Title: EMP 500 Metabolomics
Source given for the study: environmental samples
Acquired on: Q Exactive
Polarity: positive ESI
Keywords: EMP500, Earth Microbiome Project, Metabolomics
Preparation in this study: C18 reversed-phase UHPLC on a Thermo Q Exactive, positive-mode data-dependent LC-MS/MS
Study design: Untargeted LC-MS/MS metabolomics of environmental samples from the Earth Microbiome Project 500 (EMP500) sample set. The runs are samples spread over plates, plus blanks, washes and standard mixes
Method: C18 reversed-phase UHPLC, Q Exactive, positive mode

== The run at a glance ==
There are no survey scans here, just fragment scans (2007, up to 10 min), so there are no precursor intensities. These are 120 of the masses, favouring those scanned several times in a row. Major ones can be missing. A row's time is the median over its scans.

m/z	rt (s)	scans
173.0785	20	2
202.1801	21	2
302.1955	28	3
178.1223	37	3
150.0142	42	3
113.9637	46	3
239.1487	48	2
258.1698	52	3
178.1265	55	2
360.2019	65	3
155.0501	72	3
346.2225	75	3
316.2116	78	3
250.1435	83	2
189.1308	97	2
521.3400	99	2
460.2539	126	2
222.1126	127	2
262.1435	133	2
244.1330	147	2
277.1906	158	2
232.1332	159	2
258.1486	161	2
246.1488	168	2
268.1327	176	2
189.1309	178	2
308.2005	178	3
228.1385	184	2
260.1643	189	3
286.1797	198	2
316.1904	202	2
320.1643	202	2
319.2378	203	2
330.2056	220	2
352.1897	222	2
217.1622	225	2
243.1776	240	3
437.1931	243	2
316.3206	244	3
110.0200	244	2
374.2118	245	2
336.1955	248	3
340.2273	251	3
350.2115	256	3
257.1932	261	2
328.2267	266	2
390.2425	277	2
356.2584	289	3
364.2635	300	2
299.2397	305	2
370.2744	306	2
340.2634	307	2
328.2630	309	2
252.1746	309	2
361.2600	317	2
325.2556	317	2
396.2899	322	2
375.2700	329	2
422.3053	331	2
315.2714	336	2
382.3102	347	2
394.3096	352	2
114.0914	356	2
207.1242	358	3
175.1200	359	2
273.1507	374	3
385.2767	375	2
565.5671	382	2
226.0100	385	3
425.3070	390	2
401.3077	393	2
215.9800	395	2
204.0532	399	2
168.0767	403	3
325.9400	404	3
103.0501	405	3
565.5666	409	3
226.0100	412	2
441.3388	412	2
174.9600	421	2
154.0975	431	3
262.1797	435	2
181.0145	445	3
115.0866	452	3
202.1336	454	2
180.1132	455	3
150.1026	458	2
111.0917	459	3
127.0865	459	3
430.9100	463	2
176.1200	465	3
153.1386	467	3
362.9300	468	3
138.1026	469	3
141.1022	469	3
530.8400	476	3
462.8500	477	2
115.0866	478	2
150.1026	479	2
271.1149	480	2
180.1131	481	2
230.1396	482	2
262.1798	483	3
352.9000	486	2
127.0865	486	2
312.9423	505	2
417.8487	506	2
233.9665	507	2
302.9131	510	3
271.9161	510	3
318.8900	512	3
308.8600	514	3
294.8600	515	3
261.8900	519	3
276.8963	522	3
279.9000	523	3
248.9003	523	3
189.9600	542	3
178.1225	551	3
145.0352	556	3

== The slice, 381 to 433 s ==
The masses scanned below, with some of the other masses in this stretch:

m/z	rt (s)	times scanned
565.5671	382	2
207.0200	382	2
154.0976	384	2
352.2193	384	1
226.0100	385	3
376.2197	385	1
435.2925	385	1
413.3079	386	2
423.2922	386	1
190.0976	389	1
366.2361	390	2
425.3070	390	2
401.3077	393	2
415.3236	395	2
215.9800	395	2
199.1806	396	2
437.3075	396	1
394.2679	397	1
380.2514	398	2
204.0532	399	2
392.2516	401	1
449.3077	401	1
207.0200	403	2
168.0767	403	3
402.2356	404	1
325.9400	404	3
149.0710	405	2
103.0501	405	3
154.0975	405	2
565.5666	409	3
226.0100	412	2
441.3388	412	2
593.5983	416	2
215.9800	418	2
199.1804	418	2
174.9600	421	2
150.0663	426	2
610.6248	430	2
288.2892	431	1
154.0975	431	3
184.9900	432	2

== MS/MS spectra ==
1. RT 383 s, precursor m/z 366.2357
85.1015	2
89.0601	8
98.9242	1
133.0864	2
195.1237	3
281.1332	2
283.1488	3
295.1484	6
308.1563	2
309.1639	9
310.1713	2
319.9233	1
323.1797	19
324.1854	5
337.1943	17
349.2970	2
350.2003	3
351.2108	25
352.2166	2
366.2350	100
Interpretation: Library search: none. No confident formula. Low-mass fragments fit 133.0864 C6H13O3+, 89.0601 C4H9O2+, 85.1015 C6H13+. Often a marker: 89.0601 (polyethylene glycol unit); isomers are possible.

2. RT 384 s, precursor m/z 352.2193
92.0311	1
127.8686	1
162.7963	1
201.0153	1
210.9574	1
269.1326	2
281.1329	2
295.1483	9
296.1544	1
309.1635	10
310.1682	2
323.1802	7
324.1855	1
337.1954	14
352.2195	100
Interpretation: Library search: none. No confident formula.

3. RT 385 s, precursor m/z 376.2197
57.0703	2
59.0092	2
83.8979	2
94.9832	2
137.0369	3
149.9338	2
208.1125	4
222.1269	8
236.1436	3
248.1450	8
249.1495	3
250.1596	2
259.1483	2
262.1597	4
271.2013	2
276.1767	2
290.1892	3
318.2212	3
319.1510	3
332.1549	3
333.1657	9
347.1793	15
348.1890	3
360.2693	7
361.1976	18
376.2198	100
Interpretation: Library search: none. No confident formula. Precursor loses C2H4 to 348.1890. Low-mass fragments fit 57.0703 C4H9+.

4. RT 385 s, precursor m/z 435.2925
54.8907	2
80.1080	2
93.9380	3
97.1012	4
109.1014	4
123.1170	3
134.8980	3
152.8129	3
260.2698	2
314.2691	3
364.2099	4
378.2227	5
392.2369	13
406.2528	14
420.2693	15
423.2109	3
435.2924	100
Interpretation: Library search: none. Formula candidates: C26H43O3S+, score 0.14. Low-mass fragments fit 123.1170 C9H15+, 109.1014 C8H13+, 97.1012 C7H13+.

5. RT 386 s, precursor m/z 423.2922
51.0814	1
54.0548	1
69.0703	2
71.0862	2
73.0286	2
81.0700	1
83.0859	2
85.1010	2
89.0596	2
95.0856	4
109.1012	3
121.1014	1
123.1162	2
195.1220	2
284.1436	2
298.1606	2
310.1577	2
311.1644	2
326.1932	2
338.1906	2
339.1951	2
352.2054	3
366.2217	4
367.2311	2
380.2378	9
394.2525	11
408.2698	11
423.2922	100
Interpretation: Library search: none. Formula candidates: C25H43O3S+, score 0.09. Precursor loses C4H8 to 367.2311. Low-mass fragments fit 123.1162 C9H15+, 121.1014 C9H13+, 109.1012 C8H13+, 95.0856 C7H11+, 89.0596 C4H9O2+, 85.1010 C6H13+, 83.0859 C6H11+, 81.0700 C6H9+, 73.0286 C3H5O2+, 71.0862 C5H11+, 69.0703 C5H9+. Often a marker: 89.0596 (polyethylene glycol unit); isomers are possible.

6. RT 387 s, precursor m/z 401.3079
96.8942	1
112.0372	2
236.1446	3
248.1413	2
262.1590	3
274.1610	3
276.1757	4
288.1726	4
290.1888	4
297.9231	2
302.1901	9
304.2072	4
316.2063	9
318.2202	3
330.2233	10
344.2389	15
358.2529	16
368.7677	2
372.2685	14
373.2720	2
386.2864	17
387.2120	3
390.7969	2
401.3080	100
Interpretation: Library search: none. Formula candidates: C23H45O3S+, score 0.09.

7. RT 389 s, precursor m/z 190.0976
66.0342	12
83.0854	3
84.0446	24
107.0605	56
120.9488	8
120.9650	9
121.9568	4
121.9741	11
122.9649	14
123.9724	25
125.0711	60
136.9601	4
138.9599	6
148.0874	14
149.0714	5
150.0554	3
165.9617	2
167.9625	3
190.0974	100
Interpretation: Ion C10H12N3O+, likely [M+H]+ of C10H11N3O; structure open. (p = 0.92).
Chance of each structure for C10H11N3O [M+H]+:
  0.20 Cc1cc(C)n2c(=O)cc(C)nc2n1 (in silico)
  0.80 other
Annotated peaks:
  190.0974: precursor
  149.0714: C8H9N2O+
  148.0874: C8H10N3+
  125.0711: C6H9N2O+
  107.0605: C6H7N2+
  84.0446: C4H6NO+
  66.0342: C4H4N+

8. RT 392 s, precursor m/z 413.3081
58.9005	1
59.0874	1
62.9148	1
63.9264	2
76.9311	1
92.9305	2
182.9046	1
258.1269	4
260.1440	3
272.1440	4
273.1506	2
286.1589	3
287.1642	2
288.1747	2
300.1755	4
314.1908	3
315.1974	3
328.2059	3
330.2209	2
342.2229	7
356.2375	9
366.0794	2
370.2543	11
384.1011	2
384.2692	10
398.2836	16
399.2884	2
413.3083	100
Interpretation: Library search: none. Formula candidates: C24H45O3S+, score 0.65.

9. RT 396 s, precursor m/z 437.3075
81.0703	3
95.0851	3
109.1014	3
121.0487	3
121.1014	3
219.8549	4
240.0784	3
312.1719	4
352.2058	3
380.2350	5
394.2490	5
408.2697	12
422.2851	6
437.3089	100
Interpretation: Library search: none. No confident formula. Low-mass fragments fit 121.1014 C9H13+, 109.1014 C8H13+, 95.0851 C7H11+, 81.0703 C6H9+.

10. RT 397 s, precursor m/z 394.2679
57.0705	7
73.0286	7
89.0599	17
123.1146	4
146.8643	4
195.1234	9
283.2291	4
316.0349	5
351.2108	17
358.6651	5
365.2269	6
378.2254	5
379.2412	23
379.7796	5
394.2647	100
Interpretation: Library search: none. No confident formula. Low-mass fragments fit 89.0599 C4H9O2+, 73.0286 C3H5O2+, 57.0705 C4H9+. Often a marker: 89.0599 (polyethylene glycol unit); isomers are possible.

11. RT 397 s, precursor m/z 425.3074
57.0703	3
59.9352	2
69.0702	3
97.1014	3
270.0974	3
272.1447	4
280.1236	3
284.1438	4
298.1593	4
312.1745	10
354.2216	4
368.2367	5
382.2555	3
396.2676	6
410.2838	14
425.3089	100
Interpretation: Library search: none. No confident formula. Low-mass fragments fit 97.1014 C7H13+, 69.0702 C5H9+, 57.0703 C4H9+.

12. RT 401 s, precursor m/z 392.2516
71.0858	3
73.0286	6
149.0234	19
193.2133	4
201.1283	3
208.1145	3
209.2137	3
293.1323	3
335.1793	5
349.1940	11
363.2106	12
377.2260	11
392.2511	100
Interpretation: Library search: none. No confident formula. Low-mass fragments fit 73.0286 C3H5O2+, 71.0858 C5H11+.

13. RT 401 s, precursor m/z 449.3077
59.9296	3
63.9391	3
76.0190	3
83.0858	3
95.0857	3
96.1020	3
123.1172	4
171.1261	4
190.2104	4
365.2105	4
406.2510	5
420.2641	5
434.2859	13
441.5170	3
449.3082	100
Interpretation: Best ion formula, uncertain: C18H45N2O10+. Another ion of the same compound would help confirm this.

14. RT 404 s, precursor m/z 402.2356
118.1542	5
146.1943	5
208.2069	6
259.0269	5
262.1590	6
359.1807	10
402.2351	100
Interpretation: [M+H]+ of C23H29F2N3O; best candidate, uncertain: Amperozide, CCNC(=O)N1CCN(CCCC(c2ccc(F)cc2)c2ccc(F)cc2)CC1. (p = 0.64).
Chance of each structure for C23H29F2N3O [M+H]+:
  0.64 Amperozide, CCNC(=O)N1CCN(CCCC(c2ccc(F)cc2)c2ccc(F)cc2)CC1
  0.36 other
Annotated peaks:
  402.2351: precursor
  359.1807: C20H23F2N3O+•
  262.1590: C19H20N+
  208.2069: C14H26N+

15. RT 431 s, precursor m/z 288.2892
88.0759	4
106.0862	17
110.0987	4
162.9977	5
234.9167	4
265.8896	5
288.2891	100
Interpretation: The ion is C17H38NO2+. (p = 0.97).
Annotated peaks:
  288.2891: precursor
  106.0862: C4H12NO2+
  88.0759: C4H10NO+

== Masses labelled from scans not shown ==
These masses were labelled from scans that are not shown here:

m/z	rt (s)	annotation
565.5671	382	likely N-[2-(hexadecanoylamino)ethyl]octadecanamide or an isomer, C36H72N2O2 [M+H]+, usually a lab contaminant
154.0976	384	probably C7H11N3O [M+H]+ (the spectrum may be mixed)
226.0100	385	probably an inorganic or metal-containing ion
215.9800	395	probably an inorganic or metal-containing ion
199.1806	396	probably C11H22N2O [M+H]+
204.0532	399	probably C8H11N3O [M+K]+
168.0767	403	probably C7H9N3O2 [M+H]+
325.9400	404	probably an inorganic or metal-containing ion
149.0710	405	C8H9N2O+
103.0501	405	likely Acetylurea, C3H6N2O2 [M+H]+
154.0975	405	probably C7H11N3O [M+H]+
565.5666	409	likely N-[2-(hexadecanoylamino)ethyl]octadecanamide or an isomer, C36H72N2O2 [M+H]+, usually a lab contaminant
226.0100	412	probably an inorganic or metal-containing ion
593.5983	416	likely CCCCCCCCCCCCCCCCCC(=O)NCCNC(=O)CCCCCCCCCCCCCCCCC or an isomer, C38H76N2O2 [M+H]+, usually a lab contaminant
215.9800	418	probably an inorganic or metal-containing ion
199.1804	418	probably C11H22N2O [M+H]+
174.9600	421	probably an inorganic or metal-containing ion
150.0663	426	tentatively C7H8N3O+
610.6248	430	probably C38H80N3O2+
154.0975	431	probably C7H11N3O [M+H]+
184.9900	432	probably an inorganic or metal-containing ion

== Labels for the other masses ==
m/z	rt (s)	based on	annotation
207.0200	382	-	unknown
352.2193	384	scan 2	unknown
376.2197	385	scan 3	unknown
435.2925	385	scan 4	unknown
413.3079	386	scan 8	unknown
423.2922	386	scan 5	unknown
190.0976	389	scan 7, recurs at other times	probably C10H11N3O [M+H]+ (perhaps background, or a peak's tail)
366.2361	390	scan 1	unknown
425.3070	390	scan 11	unknown
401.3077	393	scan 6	unknown
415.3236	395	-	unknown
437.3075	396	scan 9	unknown
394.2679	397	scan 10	unknown
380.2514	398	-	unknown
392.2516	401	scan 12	unknown
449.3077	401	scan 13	tentatively C18H45N2O10+
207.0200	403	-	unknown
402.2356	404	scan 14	tentatively Amperozide, C23H29F2N3O [M+H]+
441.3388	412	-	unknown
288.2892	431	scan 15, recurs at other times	C17H38NO2+ (perhaps background, or a peak's tail)